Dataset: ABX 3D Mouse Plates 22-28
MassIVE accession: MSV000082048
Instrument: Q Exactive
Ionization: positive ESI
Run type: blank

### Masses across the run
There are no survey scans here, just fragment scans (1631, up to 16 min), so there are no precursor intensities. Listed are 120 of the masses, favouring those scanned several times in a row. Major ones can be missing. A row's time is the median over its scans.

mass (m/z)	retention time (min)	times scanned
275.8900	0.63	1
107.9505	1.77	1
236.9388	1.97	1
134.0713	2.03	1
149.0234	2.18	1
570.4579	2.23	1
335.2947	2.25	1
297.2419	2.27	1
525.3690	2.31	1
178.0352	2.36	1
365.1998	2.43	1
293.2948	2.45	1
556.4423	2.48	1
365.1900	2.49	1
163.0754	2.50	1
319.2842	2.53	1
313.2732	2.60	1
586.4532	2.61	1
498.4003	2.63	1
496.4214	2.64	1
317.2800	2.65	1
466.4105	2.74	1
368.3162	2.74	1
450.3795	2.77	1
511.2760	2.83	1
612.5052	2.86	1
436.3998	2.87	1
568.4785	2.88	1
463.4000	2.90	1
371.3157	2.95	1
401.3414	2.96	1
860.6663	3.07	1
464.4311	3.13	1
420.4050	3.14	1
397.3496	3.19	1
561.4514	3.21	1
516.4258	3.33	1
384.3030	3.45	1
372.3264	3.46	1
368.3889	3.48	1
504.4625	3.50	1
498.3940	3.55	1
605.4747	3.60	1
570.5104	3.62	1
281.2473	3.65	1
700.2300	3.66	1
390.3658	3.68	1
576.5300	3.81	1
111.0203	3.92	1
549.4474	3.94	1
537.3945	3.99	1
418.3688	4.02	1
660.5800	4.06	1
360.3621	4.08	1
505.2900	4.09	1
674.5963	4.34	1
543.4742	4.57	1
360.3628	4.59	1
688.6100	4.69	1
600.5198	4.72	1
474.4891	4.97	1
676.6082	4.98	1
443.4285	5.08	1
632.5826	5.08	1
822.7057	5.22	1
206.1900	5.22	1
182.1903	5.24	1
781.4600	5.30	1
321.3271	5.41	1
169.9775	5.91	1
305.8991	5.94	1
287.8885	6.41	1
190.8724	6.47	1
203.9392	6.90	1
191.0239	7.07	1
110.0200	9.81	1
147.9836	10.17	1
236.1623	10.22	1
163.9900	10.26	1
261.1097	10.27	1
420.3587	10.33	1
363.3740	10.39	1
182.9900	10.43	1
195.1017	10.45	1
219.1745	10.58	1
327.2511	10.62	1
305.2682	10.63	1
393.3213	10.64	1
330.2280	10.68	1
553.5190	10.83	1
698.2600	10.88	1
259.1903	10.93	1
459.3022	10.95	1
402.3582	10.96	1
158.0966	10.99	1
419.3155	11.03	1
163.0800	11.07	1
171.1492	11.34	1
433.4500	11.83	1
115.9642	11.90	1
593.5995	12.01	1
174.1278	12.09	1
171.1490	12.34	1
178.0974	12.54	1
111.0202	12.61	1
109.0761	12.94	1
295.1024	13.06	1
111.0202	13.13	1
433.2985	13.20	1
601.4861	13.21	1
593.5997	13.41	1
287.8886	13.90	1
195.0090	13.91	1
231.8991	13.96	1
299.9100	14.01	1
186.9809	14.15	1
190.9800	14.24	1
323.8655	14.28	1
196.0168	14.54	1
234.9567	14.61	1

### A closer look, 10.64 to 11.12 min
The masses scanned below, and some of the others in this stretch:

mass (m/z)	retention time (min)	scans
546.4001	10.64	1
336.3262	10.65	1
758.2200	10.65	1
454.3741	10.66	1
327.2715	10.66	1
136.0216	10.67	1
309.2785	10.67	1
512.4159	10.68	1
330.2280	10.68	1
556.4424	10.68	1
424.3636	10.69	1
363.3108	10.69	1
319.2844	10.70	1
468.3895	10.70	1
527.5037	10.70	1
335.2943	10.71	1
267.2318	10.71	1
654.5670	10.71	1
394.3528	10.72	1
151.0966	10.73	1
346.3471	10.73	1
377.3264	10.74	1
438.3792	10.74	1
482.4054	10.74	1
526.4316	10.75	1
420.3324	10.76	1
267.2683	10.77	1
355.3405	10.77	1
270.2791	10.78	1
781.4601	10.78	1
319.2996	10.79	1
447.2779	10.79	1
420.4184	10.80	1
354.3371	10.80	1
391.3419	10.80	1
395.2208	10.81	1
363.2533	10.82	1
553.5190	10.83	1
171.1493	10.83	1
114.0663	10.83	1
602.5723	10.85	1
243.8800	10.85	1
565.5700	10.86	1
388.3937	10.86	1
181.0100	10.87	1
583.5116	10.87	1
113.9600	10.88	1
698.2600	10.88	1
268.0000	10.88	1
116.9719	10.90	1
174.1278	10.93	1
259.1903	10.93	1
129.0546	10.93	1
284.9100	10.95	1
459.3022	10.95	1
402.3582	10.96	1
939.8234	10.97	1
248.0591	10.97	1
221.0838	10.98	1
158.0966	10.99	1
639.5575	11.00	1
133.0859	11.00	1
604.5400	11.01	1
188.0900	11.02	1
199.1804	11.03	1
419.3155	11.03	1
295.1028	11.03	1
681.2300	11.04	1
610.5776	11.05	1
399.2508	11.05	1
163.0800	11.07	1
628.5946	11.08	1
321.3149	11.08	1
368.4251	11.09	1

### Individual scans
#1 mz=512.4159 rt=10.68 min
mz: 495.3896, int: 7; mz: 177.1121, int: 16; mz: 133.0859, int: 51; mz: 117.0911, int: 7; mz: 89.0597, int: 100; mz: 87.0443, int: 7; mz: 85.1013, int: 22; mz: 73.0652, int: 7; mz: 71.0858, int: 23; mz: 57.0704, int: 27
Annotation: Tentatively Dodecylheptaglycol, CCCCCCCCCCCCOCCOCCOCCOCCOCCOCCOCCO or a related isomer (C26H54O8, [M+NH4]+).
Structure candidates for C26H54O8 [M+NH4]+, most likely first:
  Dodecylheptaglycol, CCCCCCCCCCCCOCCOCCOCCOCCOCCOCCOCCO 0.36
  not listed 0.64

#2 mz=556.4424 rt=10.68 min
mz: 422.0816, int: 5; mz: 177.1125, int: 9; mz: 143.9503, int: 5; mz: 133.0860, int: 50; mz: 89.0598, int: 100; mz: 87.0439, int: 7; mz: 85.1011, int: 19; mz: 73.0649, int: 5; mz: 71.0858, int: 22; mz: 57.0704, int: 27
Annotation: Tentatively Octaethylene glycol monododecyl ether, CCCCCCCCCCCCOCCOCCOCCOCCOCCOCCOCCOCCO or a related isomer (C28H58O9, [M+NH4]+).
Structure candidates for C28H58O9 [M+NH4]+, most likely first:
  Octaethylene glycol monododecyl ether, CCCCCCCCCCCCOCCOCCOCCOCCOCCOCCOCCOCCO 0.43
  not listed 0.57

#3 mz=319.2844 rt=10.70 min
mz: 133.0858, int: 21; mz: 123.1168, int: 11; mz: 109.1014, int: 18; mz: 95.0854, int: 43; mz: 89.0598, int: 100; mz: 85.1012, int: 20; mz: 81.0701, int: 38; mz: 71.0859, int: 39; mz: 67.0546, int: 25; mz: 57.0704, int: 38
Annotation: Level 3: C18H38O4 | [M+H]+ | Triethylene Glycol Monododecyl Ether or isomer | CCCCCCCCCCCCOCCOCCOCCO Branching and double-bond position are not determined by this spectrum.

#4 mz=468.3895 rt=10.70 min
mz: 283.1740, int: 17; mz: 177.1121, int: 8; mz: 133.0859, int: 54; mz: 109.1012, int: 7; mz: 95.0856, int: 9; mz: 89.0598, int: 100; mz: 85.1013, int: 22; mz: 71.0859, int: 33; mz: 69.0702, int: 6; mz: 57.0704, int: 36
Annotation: Tentatively Hexaethylene glycol monododecyl ether, CCCCCCCCCCCCOCCOCCOCCOCCOCCOCCO or a related isomer (C24H50O7, [M+NH4]+).
Structure candidates for C24H50O7 [M+NH4]+, most likely first:
  Hexaethylene glycol monododecyl ether, CCCCCCCCCCCCOCCOCCOCCOCCOCCOCCO 0.45
  not listed 0.55

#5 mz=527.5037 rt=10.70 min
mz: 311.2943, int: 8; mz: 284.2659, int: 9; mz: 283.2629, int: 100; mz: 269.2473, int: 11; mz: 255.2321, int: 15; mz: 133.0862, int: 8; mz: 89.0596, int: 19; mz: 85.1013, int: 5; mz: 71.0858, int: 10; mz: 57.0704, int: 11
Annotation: The ion is C33H67O4+.

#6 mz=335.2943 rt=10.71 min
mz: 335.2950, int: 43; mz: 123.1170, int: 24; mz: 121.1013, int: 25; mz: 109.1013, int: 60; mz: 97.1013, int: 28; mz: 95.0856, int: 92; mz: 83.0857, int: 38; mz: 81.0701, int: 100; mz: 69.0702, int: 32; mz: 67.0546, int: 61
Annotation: The ion is C22H39O2+. Class: Fatty Acyls.

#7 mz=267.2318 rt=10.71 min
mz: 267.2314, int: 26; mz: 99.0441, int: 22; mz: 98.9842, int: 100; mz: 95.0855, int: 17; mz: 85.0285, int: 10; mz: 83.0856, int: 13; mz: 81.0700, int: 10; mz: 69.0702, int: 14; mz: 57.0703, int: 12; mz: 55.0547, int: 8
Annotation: C17H31O2+; most likely C17H30O2 as [M+H]+. No structure assigned.

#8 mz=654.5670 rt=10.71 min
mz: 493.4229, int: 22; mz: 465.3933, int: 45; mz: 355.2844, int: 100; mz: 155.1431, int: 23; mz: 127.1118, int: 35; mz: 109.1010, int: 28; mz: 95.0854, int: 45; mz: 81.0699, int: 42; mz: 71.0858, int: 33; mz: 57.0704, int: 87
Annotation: triacylglycerol; TG 36:1; C39H72O6; [M+NH4]+.

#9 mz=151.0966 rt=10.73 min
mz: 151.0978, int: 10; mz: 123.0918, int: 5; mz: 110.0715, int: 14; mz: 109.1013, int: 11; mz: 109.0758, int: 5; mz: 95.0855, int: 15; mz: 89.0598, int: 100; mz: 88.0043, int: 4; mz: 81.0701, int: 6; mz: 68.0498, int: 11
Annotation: The ion is C6H15O4+. May be an in-source fragment.

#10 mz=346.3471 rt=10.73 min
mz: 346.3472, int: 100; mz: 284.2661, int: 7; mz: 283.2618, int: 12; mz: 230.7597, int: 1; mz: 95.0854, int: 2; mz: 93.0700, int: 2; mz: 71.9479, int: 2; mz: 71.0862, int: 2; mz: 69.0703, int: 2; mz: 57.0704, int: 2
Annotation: Low-mass fragments fit 95.0854 C7H11+, 93.0700 C7H9+, 71.0862 C5H11+, 69.0703 C5H9+, 57.0704 C4H9+. Formula: undetermined. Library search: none.

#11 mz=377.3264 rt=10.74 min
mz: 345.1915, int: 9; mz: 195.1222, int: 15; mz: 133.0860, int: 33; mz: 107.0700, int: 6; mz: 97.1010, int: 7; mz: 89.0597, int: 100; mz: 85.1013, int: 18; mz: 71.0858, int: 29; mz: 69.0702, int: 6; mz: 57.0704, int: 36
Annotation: Tentatively 2-[2-[2-(2-tridecoxyethoxy)ethoxy]ethoxy]ethanol, CCCCCCCCCCCCCOCCOCCOCCOCCO or a related isomer (C21H44O5, [M+H]+).
Structure candidates for C21H44O5 [M+H]+, most likely first:
  2-[2-[2-(2-tridecoxyethoxy)ethoxy]ethoxy]ethanol, CCCCCCCCCCCCCOCCOCCOCCOCCO 0.37
  not listed 0.63

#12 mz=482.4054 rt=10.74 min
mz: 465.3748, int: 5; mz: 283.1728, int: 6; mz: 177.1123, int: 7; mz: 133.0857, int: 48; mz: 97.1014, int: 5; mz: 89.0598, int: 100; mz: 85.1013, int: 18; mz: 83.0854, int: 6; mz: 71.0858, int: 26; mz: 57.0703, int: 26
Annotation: C25H56NO7+; most likely C25H52O7 as [M+NH4]+. No structure assigned.

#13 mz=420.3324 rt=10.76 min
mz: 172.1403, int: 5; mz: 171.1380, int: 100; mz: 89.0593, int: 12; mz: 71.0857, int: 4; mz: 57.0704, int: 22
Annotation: [M+NH4]+ of C22H42O6, probably Triethylene glycol bis(2-ethylhexanoate), CCCCC(CC)C(=O)OCCOCCOCCOC(=O)C(CC)CCCC.
Structure candidates for C22H42O6 [M+NH4]+, most likely first:
  Triethylene glycol bis(2-ethylhexanoate), CCCCC(CC)C(=O)OCCOCCOCCOC(=O)C(CC)CCCC 0.85
  not listed 0.15

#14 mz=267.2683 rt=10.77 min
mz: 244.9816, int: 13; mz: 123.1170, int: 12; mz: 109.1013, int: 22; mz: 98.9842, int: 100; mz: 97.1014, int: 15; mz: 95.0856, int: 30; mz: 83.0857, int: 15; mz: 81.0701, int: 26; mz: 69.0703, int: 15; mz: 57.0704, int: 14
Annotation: C18H35O+; most likely C18H34O as [M+H]+. No structure assigned.

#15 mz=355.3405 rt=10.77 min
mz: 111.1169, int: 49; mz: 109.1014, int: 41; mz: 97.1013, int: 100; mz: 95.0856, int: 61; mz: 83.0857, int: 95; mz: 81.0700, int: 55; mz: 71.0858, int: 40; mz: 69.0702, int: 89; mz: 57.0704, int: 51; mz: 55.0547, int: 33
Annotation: Best ion formula, uncertain: C22H44NO2+. The selected precursor is its M+1 isotope peak.

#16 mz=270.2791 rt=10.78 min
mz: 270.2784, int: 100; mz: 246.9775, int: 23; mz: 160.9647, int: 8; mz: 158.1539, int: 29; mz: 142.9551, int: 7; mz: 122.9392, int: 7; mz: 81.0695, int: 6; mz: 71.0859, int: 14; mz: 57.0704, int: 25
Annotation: C17H36NO+; most likely C17H35NO as [M+H]+. No structure assigned.

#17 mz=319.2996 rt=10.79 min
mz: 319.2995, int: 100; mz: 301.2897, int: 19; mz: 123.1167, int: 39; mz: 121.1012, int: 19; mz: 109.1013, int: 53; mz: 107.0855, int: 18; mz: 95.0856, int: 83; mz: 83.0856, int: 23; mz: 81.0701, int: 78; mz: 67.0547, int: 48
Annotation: The ion is C22H39O+. Class: Fatty Acyls.

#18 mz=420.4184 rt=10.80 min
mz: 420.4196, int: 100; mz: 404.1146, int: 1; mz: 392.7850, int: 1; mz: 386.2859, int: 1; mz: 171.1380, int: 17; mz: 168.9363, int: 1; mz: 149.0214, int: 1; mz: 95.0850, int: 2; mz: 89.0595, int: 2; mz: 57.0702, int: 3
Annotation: Low-mass fragments fit 95.0850 C7H11+, 89.0595 C4H9O2+, 57.0702 C4H9+. Formula: undetermined. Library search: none.

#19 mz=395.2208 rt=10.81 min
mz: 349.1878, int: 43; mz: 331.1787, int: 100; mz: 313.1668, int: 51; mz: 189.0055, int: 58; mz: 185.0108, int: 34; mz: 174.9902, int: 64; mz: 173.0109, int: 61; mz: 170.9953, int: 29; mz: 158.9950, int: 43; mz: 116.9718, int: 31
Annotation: Formula: undetermined. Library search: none.

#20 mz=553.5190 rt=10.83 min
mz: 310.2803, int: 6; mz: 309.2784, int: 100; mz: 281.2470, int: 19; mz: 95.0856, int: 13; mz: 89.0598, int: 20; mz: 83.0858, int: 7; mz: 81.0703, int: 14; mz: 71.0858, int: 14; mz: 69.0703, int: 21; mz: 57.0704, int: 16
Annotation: Best ion formula, uncertain: C35H69O4+.

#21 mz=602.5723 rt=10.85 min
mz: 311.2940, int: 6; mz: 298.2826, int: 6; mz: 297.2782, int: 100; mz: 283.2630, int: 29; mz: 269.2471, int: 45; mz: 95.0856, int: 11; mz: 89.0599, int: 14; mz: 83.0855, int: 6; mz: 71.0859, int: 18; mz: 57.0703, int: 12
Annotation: Best ion formula, uncertain: C36H76NO5+.
Structure candidates for C36H72O5 [M+NH4]+, most likely first:
  2-[2-(2-tetradecoxyethoxy)ethoxy]ethyl hexadecanoate, CCCCCCCCCCCCCCCC(=O)OCCOCCOCCOCCCCCCCCCCCCCC 0.38
  2-[2-(2-dodecoxyethoxy)ethoxy]ethyl octadecanoate, CCCCCCCCCCCCCCCCCC(=O)OCCOCCOCCOCCCCCCCCCCCC 0.05
  9,10-dihydroxyoctadecyl 12-hydroxyoctadecanoate, CCCCCCCCC(O)C(O)CCCCCCCCOC(=O)CCCCCCCCCCC(O)CCCCCC 0.04
  not listed 0.53

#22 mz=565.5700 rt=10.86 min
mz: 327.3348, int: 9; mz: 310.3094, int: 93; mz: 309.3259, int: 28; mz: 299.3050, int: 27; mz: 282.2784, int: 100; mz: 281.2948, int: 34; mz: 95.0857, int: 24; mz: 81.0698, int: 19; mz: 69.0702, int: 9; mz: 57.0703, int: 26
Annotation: Tentatively N-[2-(hexadecanoylamino)ethyl]octadecanamide, CCCCCCCCCCCCCCCCCC(=O)NCCNC(=O)CCCCCCCCCCCCCCC or a related isomer (C36H72N2O2, [M+H]+).
Structure candidates for C36H72N2O2 [M+H]+, most likely first:
  N-[2-(hexadecanoylamino)ethyl]octadecanamide, CCCCCCCCCCCCCCCCCC(=O)NCCNC(=O)CCCCCCCCCCCCCCC 0.42
  not listed 0.58

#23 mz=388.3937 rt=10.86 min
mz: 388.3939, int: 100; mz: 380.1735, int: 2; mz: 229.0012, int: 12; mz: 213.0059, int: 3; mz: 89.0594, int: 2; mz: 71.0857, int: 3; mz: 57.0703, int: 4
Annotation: Best ion formula, uncertain: C27H50N+.

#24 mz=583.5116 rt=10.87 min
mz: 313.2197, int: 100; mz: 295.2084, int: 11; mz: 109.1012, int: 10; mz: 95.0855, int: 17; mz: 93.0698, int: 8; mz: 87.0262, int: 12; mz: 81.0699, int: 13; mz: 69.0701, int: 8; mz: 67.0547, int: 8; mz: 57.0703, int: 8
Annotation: Low-mass fragments fit 109.1012 C8H13+, 95.0855 C7H11+, 81.0699 C6H9+, 69.0701 C5H9+, 67.0547 C5H7+. Tentative formulas, best first: C36H71O3S+ 0.09. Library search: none.

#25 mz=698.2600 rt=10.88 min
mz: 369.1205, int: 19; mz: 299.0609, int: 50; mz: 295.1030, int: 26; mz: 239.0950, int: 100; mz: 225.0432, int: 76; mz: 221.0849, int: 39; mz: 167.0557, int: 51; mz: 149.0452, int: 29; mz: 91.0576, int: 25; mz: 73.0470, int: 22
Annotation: Reads as siloxane background ion.

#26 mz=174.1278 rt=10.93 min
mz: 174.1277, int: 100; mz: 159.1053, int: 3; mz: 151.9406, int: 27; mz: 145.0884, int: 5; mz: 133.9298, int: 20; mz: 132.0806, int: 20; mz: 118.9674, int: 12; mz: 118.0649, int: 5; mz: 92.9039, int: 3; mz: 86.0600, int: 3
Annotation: Neutral losses: C3H6 to 132.0806, C4H8 to 118.0649. Best ion formula, uncertain: C12H16N+. This scan alone may not settle the call.

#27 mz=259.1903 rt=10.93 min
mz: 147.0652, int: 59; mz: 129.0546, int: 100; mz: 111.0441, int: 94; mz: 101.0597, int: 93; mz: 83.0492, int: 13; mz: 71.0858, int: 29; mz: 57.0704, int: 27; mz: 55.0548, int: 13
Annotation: [M+H]+ of C14H26O4; probably Mono(2-ethylhexyl) adipate, CCCCC(CC)COC(=O)CCCCC(=O)O or a near isomer. Class: Fatty Acyls.
Structure candidates for C14H26O4 [M+H]+, most likely first:
  Mono(2-ethylhexyl) adipate, CCCCC(CC)COC(=O)CCCCC(=O)O 0.20
  Diisobutyl adipate, CC(C)COC(=O)CCCCC(=O)OCC(C)C 0.04
  not listed 0.76

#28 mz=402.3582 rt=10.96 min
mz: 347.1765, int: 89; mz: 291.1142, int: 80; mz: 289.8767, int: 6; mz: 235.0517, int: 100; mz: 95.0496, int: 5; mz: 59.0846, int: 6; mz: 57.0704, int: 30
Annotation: Low-mass fragments fit 95.0496 C6H7O+, 57.0704 C4H9+. Formula: undetermined. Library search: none.

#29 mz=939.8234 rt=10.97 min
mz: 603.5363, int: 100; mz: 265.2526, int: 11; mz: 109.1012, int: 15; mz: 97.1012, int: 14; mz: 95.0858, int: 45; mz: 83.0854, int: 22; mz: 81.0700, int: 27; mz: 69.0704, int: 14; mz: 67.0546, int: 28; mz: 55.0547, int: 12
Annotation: Low-mass fragments fit 109.1012 C8H13+, 95.0858 C7H11+, 83.0854 C6H11+, 81.0700 C6H9+, 67.0546 C5H7+. Formula: undetermined. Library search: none.

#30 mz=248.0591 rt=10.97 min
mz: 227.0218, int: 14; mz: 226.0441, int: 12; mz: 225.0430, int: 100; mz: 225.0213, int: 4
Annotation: Reads as siloxane background ion.

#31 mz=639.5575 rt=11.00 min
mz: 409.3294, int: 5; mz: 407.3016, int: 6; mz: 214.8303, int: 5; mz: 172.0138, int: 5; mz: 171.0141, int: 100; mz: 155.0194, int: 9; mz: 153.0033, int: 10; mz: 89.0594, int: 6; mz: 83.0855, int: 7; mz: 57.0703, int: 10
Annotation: Low-mass fragments fit 89.0594 C4H9O2+, 83.0855 C6H11+, 57.0703 C4H9+. Formula: undetermined. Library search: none.

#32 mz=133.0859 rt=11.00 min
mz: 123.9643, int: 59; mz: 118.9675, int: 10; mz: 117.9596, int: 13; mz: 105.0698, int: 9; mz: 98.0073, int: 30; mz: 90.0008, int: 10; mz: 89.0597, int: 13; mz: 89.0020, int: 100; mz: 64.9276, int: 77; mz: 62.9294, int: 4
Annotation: The ion is C6H13O3+. May be an in-source fragment. Much of the strong signal is not assigned to this ion.

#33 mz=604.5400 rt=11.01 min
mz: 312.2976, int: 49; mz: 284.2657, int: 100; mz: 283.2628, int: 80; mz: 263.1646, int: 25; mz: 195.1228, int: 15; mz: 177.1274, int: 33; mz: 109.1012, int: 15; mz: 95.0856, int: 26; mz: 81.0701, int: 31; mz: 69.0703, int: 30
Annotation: Low-mass fragments fit 109.1012 C8H13+, 95.0856 C7H11+, 81.0701 C6H9+, 69.0703 C5H9+. Formula: undetermined. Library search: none.

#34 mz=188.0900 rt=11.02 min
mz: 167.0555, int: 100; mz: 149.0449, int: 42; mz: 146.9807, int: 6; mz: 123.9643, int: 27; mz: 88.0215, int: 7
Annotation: Reads as siloxane background ion.

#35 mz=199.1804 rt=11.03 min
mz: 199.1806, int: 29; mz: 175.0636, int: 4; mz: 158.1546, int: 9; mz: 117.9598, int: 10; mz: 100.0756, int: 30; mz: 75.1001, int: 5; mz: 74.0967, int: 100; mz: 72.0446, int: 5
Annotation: C11H23N2O+; most likely C11H22N2O as [M+H]+. No structure assigned.
Structure candidates for C11H22N2O [M+H]+, most likely first:
  3-cyclohexyl-1,1-diethylurea, CCN(CC)C(=O)NC1CCCCC1 0.19
  not listed 0.81

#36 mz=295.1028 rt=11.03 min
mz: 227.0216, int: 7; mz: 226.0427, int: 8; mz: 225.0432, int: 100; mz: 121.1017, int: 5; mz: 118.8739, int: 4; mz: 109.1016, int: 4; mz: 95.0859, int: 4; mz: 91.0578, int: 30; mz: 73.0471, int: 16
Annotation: Reads as siloxane background ion.

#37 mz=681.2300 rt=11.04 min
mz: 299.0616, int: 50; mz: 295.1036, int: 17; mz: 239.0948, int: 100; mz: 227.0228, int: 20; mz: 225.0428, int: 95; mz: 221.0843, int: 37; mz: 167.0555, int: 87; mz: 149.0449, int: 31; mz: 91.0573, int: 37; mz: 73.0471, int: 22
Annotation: Reads as siloxane background ion.

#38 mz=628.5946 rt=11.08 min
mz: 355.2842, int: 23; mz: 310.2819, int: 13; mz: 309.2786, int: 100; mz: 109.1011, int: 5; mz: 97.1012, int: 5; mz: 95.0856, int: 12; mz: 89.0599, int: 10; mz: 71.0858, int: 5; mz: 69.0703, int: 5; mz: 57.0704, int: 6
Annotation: Low-mass fragments fit 95.0856 C7H11+, 89.0599 C4H9O2+, 71.0858 C5H11+, 69.0703 C5H9+, 57.0704 C4H9+. Formula: undetermined. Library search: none.

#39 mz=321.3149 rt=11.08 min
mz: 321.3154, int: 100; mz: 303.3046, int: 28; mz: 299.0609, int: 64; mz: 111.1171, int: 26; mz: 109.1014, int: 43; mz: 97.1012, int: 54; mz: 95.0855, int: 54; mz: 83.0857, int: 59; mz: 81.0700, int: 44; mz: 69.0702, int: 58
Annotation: Neutral losses: H2O to 303.3046. Low-mass fragments fit 97.1012 C7H13+, 95.0855 C7H11+, 83.0857 C6H11+, 81.0700 C6H9+, 69.0702 C5H9+. Formula: undetermined. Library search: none.

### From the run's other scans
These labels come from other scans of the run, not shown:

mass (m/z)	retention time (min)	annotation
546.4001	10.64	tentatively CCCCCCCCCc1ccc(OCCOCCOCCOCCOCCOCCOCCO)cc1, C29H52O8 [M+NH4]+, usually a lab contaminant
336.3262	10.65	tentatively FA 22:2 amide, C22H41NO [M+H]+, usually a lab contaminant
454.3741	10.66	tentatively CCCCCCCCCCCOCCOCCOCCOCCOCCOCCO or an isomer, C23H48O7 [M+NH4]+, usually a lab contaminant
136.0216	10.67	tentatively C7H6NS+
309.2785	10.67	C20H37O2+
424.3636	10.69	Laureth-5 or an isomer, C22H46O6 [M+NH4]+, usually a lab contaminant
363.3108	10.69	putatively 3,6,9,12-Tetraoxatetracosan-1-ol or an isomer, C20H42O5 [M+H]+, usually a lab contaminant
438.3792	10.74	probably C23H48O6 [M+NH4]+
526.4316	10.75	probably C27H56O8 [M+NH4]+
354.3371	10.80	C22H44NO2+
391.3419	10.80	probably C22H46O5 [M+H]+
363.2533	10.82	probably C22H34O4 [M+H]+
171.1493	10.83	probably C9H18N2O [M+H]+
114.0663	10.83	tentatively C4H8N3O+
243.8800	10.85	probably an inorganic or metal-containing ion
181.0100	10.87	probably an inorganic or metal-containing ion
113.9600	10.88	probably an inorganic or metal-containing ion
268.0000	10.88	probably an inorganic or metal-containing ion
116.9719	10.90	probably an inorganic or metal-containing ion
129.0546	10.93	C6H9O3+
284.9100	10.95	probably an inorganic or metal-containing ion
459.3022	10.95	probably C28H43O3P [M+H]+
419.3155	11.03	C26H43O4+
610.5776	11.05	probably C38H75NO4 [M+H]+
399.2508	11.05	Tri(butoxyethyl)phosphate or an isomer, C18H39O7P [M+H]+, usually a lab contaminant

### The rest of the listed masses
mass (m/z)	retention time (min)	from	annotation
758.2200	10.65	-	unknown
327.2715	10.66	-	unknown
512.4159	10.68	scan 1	tentatively Dodecylheptaglycol or an isomer, C26H54O8 [M+NH4]+, usually a lab contaminant
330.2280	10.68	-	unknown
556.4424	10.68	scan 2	tentatively Octaethylene glycol monododecyl ether or an isomer, C28H58O9 [M+NH4]+, usually a lab contaminant
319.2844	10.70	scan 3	tentatively Triethylene Glycol Monododecyl Ether or an isomer, C18H38O4 [M+H]+, usually a lab contaminant
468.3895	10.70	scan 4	tentatively Hexaethylene glycol monododecyl ether or an isomer, C24H50O7 [M+NH4]+, usually a lab contaminant
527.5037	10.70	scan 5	C33H67O4+
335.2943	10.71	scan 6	C22H39O2+
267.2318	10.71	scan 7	probably C17H30O2 [M+H]+
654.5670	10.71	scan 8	TG 36:1, C39H72O6 [M+NH4]+
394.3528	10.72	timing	probably [M+NH4]+ of the molecule that gives 377.3264 (C21H44O5), usually a lab contaminant
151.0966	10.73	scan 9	C6H15O4+
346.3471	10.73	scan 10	unknown
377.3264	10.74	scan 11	tentatively 2-[2-[2-(2-tridecoxyethoxy)ethoxy]ethoxy]ethanol or an isomer, C21H44O5 [M+H]+, usually a lab contaminant
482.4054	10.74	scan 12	probably C25H52O7 [M+NH4]+
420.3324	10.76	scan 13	likely Triethylene glycol bis(2-ethylhexanoate), C22H42O6 [M+NH4]+, usually a lab contaminant
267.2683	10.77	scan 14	probably C18H34O [M+H]+
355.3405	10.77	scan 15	perhaps an isotope peak of C22H44NO2+
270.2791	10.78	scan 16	probably C17H35NO [M+H]+
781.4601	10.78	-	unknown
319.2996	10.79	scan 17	C22H39O+
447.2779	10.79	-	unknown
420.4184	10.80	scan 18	unknown
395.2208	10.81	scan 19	unknown
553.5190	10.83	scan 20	tentatively C35H69O4+
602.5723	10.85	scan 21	tentatively C36H76NO5+
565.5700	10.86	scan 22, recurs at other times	tentatively N-[2-(hexadecanoylamino)ethyl]octadecanamide or an isomer, C36H72N2O2 [M+H]+, usually a lab contaminant (perhaps background, or a peak's tail)
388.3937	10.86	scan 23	tentatively C27H50N+
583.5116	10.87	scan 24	unknown
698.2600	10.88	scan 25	probably a siloxane background ion
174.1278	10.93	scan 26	tentatively C12H16N+
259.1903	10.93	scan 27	likely Mono(2-ethylhexyl) adipate or an isomer, C14H26O4 [M+H]+, usually a lab contaminant
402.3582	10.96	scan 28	unknown
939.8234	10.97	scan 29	unknown
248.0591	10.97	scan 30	probably a siloxane background ion
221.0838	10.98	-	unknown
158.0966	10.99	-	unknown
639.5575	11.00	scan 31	unknown
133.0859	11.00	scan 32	probably C6H13O3+ (the spectrum may be mixed)
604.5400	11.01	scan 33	unknown
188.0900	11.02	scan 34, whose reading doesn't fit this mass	unknown
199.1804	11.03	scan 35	probably C11H22N2O [M+H]+
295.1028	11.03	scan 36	probably a siloxane background ion
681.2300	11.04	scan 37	probably a siloxane background ion
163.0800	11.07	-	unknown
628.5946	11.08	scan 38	unknown
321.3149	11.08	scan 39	unknown
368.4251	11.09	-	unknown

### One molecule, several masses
- At 10.74 min, 2 masses probably come from one molecule, tentatively 2-[2-[2-(2-tridecoxyethoxy)ethoxy]ethoxy]ethanol or an isomer (C21H44O5), usually a lab contaminant: 377.3264 [M+H]+ and 394.3528 [M+NH4]+.